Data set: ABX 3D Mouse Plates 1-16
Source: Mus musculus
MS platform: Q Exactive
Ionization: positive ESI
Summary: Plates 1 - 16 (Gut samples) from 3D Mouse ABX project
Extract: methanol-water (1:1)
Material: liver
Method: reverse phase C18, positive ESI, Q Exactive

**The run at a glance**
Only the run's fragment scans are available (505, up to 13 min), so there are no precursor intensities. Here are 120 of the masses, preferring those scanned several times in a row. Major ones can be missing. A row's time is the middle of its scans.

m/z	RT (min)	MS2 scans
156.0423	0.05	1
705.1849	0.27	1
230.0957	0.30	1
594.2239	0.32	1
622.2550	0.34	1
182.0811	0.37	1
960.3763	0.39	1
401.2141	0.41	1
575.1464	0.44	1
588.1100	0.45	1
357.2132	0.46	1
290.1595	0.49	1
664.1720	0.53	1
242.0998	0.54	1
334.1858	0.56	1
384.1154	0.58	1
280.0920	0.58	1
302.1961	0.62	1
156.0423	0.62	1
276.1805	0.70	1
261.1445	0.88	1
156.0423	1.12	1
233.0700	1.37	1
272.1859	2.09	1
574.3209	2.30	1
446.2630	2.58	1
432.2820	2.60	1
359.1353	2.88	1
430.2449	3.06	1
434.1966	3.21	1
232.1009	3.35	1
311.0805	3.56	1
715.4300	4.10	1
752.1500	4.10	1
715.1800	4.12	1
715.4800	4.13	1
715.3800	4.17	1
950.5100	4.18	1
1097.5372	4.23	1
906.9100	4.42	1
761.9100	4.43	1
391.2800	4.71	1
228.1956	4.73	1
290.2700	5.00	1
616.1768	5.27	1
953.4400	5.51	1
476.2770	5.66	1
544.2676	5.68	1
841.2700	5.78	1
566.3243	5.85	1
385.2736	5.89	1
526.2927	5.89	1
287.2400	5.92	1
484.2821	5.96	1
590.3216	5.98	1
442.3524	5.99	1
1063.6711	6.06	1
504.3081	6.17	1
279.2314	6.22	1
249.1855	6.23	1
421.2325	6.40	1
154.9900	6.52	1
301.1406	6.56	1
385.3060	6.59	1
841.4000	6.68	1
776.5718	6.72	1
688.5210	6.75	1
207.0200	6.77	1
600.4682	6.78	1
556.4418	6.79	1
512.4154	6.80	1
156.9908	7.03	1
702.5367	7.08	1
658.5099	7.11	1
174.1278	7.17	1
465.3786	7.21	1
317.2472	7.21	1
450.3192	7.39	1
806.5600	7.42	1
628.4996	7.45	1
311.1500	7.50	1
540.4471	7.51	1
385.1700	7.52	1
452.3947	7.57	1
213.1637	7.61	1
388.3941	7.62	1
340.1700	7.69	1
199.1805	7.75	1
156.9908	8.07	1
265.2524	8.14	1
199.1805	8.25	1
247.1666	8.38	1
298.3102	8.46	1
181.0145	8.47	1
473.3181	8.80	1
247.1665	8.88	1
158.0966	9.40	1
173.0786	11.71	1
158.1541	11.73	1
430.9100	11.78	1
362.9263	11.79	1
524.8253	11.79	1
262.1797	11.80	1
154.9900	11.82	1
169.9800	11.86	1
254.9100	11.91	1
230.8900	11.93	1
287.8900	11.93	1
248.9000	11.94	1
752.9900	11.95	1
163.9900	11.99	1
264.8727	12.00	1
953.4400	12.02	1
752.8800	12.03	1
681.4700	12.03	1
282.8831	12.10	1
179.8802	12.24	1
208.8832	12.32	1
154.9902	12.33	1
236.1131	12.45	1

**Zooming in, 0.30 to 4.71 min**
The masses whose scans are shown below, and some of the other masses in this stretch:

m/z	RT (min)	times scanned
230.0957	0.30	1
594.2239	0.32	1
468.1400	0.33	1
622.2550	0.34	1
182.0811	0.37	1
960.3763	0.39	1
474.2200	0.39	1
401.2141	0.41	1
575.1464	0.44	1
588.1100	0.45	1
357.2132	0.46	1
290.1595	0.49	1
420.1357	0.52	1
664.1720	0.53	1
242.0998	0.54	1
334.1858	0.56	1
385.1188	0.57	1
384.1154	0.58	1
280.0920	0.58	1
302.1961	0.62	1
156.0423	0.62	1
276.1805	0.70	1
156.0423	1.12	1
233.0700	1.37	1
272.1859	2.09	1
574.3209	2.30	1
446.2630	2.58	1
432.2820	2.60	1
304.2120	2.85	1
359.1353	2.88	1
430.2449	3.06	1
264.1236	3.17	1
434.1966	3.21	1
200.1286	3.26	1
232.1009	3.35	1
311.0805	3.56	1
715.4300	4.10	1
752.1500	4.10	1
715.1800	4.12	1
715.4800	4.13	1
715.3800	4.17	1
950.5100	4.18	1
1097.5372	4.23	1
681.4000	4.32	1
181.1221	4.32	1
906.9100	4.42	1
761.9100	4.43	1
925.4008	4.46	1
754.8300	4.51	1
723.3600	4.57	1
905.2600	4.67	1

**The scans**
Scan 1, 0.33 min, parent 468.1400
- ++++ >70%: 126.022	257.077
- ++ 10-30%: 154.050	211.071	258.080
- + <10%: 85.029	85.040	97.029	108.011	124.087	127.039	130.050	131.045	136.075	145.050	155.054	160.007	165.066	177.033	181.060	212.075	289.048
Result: By mass alone: 154.050 C7H8NO3+, 130.050 C5H8NO3+, 85.029 C4H5O2+. No formula scored well. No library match.

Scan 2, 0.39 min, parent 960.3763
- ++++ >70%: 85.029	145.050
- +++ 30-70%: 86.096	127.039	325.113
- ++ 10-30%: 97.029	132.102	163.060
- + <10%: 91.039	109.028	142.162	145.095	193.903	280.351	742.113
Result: By mass alone: 163.060 C6H11O5+, 145.050 C6H9O4+, 132.102 C6H14NO2+, 127.039 C6H7O3+, 109.028 C6H5O2+, 97.029 C5H5O2+, 86.096 C5H12N+, 85.029 C4H5O2+. Commonly read as 163.060 (hexose oxonium), 86.096 (leucine or isoleucine immonium), though other structures fit. No formula scored well. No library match.

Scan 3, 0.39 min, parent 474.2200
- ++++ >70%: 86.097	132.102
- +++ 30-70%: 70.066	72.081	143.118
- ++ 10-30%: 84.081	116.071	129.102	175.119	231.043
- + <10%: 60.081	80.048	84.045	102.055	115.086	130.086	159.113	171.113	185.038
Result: Best ion formula, uncertain: C19H32N5O9+. Another ion of the same compound would help confirm this. Confidence 0.83.
Peak formulas, by exact mass:
  m/z 60.081 C3H10N+
  m/z 70.066 C4H8N+
  m/z 72.081 C4H10N+
  m/z 84.045 C4H6NO+
  m/z 84.081 C5H10N+
  m/z 86.097 C5H12N+
  m/z 102.055 C4H8NO2+
  m/z 115.086 C5H11N2O+
  m/z 116.071 C5H10NO2+
  m/z 129.102 C6H13N2O+
  m/z 130.086 C6H12NO2+
  m/z 132.102 C6H14NO2+
  m/z 143.118 C7H15N2O+
  m/z 159.113 C7H15N2O2+
  m/z 171.113 C8H15N2O2+
  m/z 175.119 C6H15N4O2+

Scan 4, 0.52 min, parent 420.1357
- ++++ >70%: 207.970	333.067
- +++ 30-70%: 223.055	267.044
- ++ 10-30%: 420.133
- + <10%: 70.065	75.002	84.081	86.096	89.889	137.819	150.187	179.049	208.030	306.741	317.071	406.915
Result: Best ion formula, uncertain: C17H23N3NaO8+. Another ion of the same compound would help confirm this.

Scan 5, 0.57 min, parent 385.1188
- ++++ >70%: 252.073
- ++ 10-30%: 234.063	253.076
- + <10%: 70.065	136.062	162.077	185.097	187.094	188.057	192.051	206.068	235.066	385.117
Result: [M+H]+ of C14H17N5O8, probably S-N6-succinyladenosine, O=C(O)CC(Nc1ncnc2c1ncn2C1OC(CO)C(O)C1O)C(=O)O. What was isolated is the M+1 isotope of that ion. Confidence 0.79.

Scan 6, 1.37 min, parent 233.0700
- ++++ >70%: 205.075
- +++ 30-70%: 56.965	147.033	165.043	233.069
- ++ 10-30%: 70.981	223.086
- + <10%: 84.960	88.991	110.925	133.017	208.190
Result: Reads as calcium adduct ion (CaC8H17O5+). Confidence 0.78.

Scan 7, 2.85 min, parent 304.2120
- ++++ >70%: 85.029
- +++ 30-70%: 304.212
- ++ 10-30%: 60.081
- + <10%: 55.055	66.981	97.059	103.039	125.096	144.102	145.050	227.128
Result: [M+H]+ of CAR 8:0;O, C15H29NO5 (rule-based lipid annotation).
Peak formulas, by exact mass:
  m/z 60.081 C3H10N+
  m/z 85.029 C4H5O2+
  m/z 145.050 C6H9O4+ (loss of C9H21NO)
  m/z 304.212 precursor

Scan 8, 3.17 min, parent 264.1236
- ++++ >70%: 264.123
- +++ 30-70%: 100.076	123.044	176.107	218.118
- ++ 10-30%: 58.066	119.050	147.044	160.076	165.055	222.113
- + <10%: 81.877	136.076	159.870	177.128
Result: Likely formula C14H17NO4 ([M+H]+, ion C14H18NO4+). Confidence 0.98.
Structure candidates for C14H17NO4 [M+H]+, most likely first:
  CC(=O)C=C(C)NC(Cc1ccc(O)cc1)C(=O)O (in silico) (11%)
  none of these (89%)
Peak formulas, by exact mass:
  m/z 58.066 C3H8N+
  m/z 100.076 C5H10NO+ (loss of C9H8O3)
  m/z 119.050 C8H7O+ (loss of C6H11NO3)
  m/z 123.044 C7H7O2+ (loss of C7H11NO2)
  m/z 136.076 C8H10NO+ (loss of C6H8O3)
  m/z 147.044 C9H7O2+ (loss of C5H11NO2)
  m/z 160.076 C10H10NO+ (loss of C4H8O3)
  m/z 165.055 C9H9O3+ (loss of C5H9NO)
  m/z 176.107 C11H14NO+ (loss of C3H4O3)
  m/z 177.128 C12H17O+ (loss of C2HNO3)
  m/z 218.118 C13H16NO2+ (loss of CH2O2)
  m/z 222.113 C12H16NO3+ (loss of C2H2O)
  m/z 264.123 precursor

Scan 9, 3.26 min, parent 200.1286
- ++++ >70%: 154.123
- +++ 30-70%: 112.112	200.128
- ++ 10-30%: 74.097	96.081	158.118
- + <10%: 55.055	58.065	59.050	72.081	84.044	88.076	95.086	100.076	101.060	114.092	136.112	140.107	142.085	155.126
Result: Likely formula C10H17NO3 ([M+H]+, ion C10H18NO3+). Confidence 0.97.
Structure candidates for C10H17NO3 [M+H]+, most likely first:
  CC(=O)CC(C)=NC(C(=O)O)C(C)C (in silico) (15%)
  none of these (85%)
Peak formulas, by exact mass:
  m/z 72.081 C4H10N+ (loss of C6H8O3)
  m/z 74.097 C4H12N+ (loss of C6H6O3)
  m/z 95.086 C7H11+ (loss of C3H7NO3)
  m/z 96.081 C6H10N+ (loss of C4H8O3)
  m/z 100.076 C5H10NO+ (loss of C5H8O2)
  m/z 112.112 C7H14N+ (loss of C3H4O3)
  m/z 136.112 C9H14N+ (loss of CH2O2 + H2O)
  m/z 154.123 C9H16NO+ (loss of CH2O2)
  m/z 158.118 C8H16NO2+ (loss of C2H2O)
  m/z 200.128 precursor

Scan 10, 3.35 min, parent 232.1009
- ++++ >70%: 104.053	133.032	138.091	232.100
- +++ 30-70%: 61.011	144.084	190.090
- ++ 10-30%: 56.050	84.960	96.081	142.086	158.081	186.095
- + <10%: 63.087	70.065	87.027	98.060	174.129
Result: Likely formula C10H17NO3S ([M+H]+, ion C10H18NO3S+). Confidence 0.70.
Structure candidates for C10H17NO3S [M+H]+, most likely first:
  CSCCC(NC(C)=CC(C)=O)C(=O)O (in silico) (19%)
  none of these (81%)
Peak formulas, by exact mass:
  m/z 56.050 C3H6N+ (loss of C7H12O3S)
  m/z 61.011 C2H5S+ (loss of C8H13NO3)
  m/z 70.065 C4H8N+ (loss of C6H10O3S)
  m/z 87.027 C4H7S+ (loss of C6H11NO3)
  m/z 96.081 C6H10N+ (loss of C4H8O3S)
  m/z 98.060 C5H8NO+ (loss of C5H10O2S)
  m/z 104.053 C4H10NS+ (loss of C6H8O3)
  m/z 133.032 C5H9O2S+ (loss of C5H9NO)
  m/z 138.091 C8H12NO+ (loss of C2H6O2S)
  m/z 142.086 C7H12NO2+ (loss of C3H6OS)
  m/z 144.084 C7H14NS+ (loss of C3H4O3)
  m/z 158.081 C7H12NO3+ (loss of C3H6S)
  m/z 186.095 C9H16NOS+ (loss of CH2O2)
  m/z 190.090 C8H16NO2S+ (loss of C2H2O)
  m/z 232.100 precursor

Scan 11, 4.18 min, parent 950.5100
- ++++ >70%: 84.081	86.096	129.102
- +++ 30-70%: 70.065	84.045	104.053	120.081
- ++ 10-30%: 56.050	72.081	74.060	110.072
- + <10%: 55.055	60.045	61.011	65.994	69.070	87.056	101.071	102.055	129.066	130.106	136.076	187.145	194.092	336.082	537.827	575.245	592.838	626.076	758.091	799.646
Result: By mass alone: 136.076 C8H10NO+, 129.102 C6H13N2O+, 129.066 C5H9N2O2+, 120.081 C8H10N+, 110.072 C5H8N3+, 102.055 C4H8NO2+, 87.056 C3H7N2O+, 86.096 C5H12N+, 84.081 C5H10N+, 84.045 C4H6NO+, 74.060 C3H8NO+, 72.081 C4H10N+, 70.065 C4H8N+, 69.070 C5H9+, 60.045 C2H6NO+, 56.050 C3H6N+. Commonly read as 120.081 (phenylalanine immonium), 110.072 (histidine immonium), 86.096 (leucine or isoleucine immonium), though other structures fit. No formula scored well. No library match.

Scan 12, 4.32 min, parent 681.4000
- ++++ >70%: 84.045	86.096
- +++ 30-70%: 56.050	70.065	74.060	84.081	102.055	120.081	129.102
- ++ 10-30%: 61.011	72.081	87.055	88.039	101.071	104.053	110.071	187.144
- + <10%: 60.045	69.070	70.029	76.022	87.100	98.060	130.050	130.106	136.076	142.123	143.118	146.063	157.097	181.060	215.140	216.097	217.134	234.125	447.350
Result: By mass alone: 136.076 C8H10NO+, 129.102 C6H13N2O+, 120.081 C8H10N+, 110.071 C5H8N3+, 102.055 C4H8NO2+, 101.071 C4H9N2O+, 88.039 C3H6NO2+, 87.055 C3H7N2O+, 86.096 C5H12N+, 84.081 C5H10N+, 84.045 C4H6NO+, 74.060 C3H8NO+, 72.081 C4H10N+, 70.065 C4H8N+, 56.050 C3H6N+. Commonly read as 120.081 (phenylalanine immonium), 86.096 (leucine or isoleucine immonium), 84.081 (lysine or pipecolate immonium), though other structures fit. No formula scored well. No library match.

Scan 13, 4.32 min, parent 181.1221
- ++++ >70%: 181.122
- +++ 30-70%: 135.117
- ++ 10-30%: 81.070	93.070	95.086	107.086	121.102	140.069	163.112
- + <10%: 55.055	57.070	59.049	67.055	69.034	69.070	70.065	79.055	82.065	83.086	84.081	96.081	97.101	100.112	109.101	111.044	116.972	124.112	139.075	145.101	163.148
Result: [M+H]+ of C11H16O2. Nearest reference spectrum Dihydroactinidiolide, CC1(C)CCCC2(C)OC(=O)C=C12; the fit is partial, so an isomer is as likely.
Peak formulas, by exact mass:
  m/z 55.055 C4H7+ (loss of C7H10O2)
  m/z 57.070 C4H9+ (loss of C7H8O2)
  m/z 59.049 C3H7O+ (loss of C8H10O)
  m/z 67.055 C5H7+ (loss of C6H10O2)
  m/z 69.034 C4H5O+ (loss of C7H12O)
  m/z 69.070 C5H9+ (loss of C6H8O2)
  m/z 79.055 C6H7+ (loss of C5H10O2)
  m/z 81.070 C6H9+ (loss of C5H8O2)
  m/z 83.086 C6H11+ (loss of C5H6O2)
  m/z 93.070 C7H9+ (loss of C4H8O2)
  m/z 95.086 C7H11+ (loss of C4H6O2)
  m/z 107.086 C8H11+ (loss of C3H6O2)
  m/z 109.101 C8H13+ (loss of C3H4O2)
  m/z 111.044 C6H7O2+ (loss of C5H10)
  m/z 121.102 C9H13+ (loss of C2H4O2)
  m/z 135.117 C10H15+ (loss of CH2O2)
  m/z 139.075 C8H11O2+ (loss of C3H6)
  m/z 145.101 C11H13+ (loss of 2 H2O)
  m/z 163.112 C11H15O+ (loss of H2O)
  m/z 181.122 precursor

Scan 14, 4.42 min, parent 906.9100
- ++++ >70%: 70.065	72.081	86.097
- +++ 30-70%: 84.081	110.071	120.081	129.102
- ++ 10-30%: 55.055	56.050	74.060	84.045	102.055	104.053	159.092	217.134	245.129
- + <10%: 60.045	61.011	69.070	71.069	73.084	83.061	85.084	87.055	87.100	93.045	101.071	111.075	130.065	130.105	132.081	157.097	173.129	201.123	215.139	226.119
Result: By mass alone: 173.129 C8H17N2O2+, 159.092 C10H11N2+, 130.065 C9H8N+, 129.102 C6H13N2O+, 120.081 C8H10N+, 110.071 C5H8N3+, 102.055 C4H8NO2+, 101.071 C4H9N2O+, 86.097 C5H12N+, 84.081 C5H10N+, 84.045 C4H6NO+, 83.061 C4H7N2+, 74.060 C3H8NO+, 72.081 C4H10N+, 70.065 C4H8N+, 69.070 C5H9+, 56.050 C3H6N+, 55.055 C4H7+. Commonly read as 159.092 (tryptophan immonium), 120.081 (phenylalanine immonium), 110.071 (histidine immonium), though other structures fit. No formula scored well. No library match.

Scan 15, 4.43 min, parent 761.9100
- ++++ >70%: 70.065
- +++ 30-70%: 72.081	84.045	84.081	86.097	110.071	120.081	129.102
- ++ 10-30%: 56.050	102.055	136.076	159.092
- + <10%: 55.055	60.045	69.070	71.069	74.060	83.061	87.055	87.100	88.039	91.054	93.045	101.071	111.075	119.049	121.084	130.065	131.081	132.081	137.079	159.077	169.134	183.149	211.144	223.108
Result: By mass alone: 159.092 C10H11N2+, 136.076 C8H10NO+, 130.065 C9H8N+, 129.102 C6H13N2O+, 120.081 C8H10N+, 110.071 C5H8N3+, 102.055 C4H8NO2+, 101.071 C4H9N2O+, 86.097 C5H12N+, 84.081 C5H10N+, 84.045 C4H6NO+, 74.060 C3H8NO+, 72.081 C4H10N+, 70.065 C4H8N+, 60.045 C2H6NO+, 56.050 C3H6N+, 55.055 C4H7+. Commonly read as 136.076 (tyrosine immonium), 120.081 (phenylalanine immonium), 110.071 (histidine immonium), though other structures fit. No formula scored well. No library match.

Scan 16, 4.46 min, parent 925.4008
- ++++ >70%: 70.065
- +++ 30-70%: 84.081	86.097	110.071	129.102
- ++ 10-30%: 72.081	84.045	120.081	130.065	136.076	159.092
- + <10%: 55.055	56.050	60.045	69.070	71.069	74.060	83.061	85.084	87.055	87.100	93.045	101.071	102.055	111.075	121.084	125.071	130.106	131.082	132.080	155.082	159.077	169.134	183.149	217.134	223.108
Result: By mass alone: 159.092 C10H11N2+, 136.076 C8H10NO+, 131.082 C5H11N2O2+, 130.065 C9H8N+, 129.102 C6H13N2O+, 120.081 C8H10N+, 110.071 C5H8N3+, 102.055 C4H8NO2+, 101.071 C4H9N2O+, 87.055 C3H7N2O+, 86.097 C5H12N+, 84.081 C5H10N+, 84.045 C4H6NO+, 83.061 C4H7N2+, 74.060 C3H8NO+, 72.081 C4H10N+, 70.065 C4H8N+, 60.045 C2H6NO+, 56.050 C3H6N+. Commonly read as 159.092 (tryptophan immonium), 136.076 (tyrosine immonium), 120.081 (phenylalanine immonium), though other structures fit. No formula scored well. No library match.

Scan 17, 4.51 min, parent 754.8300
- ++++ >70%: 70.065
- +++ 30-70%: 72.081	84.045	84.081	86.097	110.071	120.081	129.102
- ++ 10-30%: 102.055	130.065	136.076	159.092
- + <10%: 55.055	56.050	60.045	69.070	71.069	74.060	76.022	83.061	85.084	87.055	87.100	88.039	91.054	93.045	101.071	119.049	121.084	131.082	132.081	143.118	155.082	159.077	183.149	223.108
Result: By mass alone: 159.092 C10H11N2+, 136.076 C8H10NO+, 131.082 C5H11N2O2+, 130.065 C9H8N+, 129.102 C6H13N2O+, 120.081 C8H10N+, 110.071 C5H8N3+, 102.055 C4H8NO2+, 101.071 C4H9N2O+, 87.055 C3H7N2O+, 86.097 C5H12N+, 84.081 C5H10N+, 84.045 C4H6NO+, 74.060 C3H8NO+, 72.081 C4H10N+, 70.065 C4H8N+, 69.070 C5H9+, 60.045 C2H6NO+, 56.050 C3H6N+. Commonly read as 136.076 (tyrosine immonium), 120.081 (phenylalanine immonium), 110.071 (histidine immonium), though other structures fit. No formula scored well. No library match.

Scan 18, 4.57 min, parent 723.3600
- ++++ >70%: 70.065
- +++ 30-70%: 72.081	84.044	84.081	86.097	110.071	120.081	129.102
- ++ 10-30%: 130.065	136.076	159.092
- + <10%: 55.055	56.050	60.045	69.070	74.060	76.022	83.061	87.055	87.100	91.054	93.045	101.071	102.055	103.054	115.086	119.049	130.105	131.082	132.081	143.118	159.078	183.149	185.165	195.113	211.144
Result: By mass alone: 159.092 C10H11N2+, 136.076 C8H10NO+, 132.081 C9H10N+, 131.082 C5H11N2O2+, 130.065 C9H8N+, 129.102 C6H13N2O+, 120.081 C8H10N+, 110.071 C5H8N3+, 102.055 C4H8NO2+, 101.071 C4H9N2O+, 87.055 C3H7N2O+, 86.097 C5H12N+, 84.081 C5H10N+, 84.044 C4H6NO+, 74.060 C3H8NO+, 72.081 C4H10N+, 70.065 C4H8N+, 69.070 C5H9+, 60.045 C2H6NO+, 56.050 C3H6N+, 55.055 C4H7+. Commonly read as 159.092 (tryptophan immonium), 136.076 (tyrosine immonium), 120.081 (phenylalanine immonium), though other structures fit. Formula candidates: C38H51N4O10+ 0.10. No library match.

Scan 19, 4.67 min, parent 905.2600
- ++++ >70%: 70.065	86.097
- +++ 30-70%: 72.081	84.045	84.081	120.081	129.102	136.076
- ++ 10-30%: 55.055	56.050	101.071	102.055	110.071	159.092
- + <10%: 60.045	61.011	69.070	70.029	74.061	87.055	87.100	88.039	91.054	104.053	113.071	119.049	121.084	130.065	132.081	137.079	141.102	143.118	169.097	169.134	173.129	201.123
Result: By mass alone: 173.129 C8H17N2O2+, 169.134 C9H17N2O+, 159.092 C10H11N2+, 141.102 C7H13N2O+, 136.076 C8H10NO+, 130.065 C9H8N+, 129.102 C6H13N2O+, 120.081 C8H10N+, 110.071 C5H8N3+, 102.055 C4H8NO2+, 101.071 C4H9N2O+, 91.054 C7H7+, 88.039 C3H6NO2+, 87.055 C3H7N2O+, 86.097 C5H12N+, 84.081 C5H10N+, 84.045 C4H6NO+, 74.061 C3H8NO+, 72.081 C4H10N+, 70.065 C4H8N+, 69.070 C5H9+, 60.045 C2H6NO+, 56.050 C3H6N+, 55.055 C4H7+. Commonly read as 159.092 (tryptophan immonium), 136.076 (tyrosine immonium), 120.081 (phenylalanine immonium), though other structures fit. No formula scored well. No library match.

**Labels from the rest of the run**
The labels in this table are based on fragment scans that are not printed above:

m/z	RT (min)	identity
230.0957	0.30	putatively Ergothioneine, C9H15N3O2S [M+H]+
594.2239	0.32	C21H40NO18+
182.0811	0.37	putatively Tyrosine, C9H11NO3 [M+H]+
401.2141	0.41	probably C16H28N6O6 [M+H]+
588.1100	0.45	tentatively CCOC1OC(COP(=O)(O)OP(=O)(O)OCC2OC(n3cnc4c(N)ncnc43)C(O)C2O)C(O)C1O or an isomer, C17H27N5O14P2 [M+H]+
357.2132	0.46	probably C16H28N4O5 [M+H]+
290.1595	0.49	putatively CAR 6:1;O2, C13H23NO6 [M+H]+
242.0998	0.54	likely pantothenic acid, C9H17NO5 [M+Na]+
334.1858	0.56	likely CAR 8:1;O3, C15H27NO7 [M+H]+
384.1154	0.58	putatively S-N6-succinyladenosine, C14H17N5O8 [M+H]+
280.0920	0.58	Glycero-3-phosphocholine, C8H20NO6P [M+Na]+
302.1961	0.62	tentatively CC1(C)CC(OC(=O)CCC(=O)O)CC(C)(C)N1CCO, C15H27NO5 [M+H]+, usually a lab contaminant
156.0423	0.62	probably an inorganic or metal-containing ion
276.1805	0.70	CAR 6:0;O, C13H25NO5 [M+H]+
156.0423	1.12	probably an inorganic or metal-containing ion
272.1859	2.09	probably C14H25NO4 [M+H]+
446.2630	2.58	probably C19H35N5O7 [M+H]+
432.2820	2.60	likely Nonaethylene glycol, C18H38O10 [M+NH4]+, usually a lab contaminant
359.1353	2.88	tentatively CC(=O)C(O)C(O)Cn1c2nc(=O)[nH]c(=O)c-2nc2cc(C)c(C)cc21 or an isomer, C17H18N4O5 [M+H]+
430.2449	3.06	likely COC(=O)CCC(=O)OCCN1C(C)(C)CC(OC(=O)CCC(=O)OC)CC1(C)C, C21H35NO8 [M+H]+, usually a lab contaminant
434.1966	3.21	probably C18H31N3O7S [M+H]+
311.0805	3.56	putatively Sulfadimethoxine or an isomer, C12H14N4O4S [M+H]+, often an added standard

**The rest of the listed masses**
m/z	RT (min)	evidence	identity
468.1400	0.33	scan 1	not assigned
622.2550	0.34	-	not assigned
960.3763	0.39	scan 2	not assigned
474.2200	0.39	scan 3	tentatively C19H32N5O9+
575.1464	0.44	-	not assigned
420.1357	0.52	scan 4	tentatively C17H23N3NaO8+
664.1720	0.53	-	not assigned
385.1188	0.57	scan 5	perhaps an isotope peak of C14H18N5O8+
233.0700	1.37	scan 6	probably a calcium adduct ion
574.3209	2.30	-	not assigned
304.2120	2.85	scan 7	CAR 8:0;O, C15H29NO5 [M+H]+
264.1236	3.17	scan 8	probably C14H17NO4 [M+H]+
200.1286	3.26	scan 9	probably C10H17NO3 [M+H]+
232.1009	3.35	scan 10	probably C10H17NO3S [M+H]+
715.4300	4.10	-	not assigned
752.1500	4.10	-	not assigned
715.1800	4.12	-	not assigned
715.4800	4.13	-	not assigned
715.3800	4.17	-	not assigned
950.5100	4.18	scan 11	not assigned
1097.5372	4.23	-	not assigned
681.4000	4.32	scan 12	not assigned
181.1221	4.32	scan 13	tentatively Dihydroactinidiolide or an isomer, C11H16O2 [M+H]+
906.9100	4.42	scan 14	not assigned
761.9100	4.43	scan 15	not assigned
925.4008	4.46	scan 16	not assigned
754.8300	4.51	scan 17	not assigned
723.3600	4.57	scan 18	not assigned
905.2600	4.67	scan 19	not assigned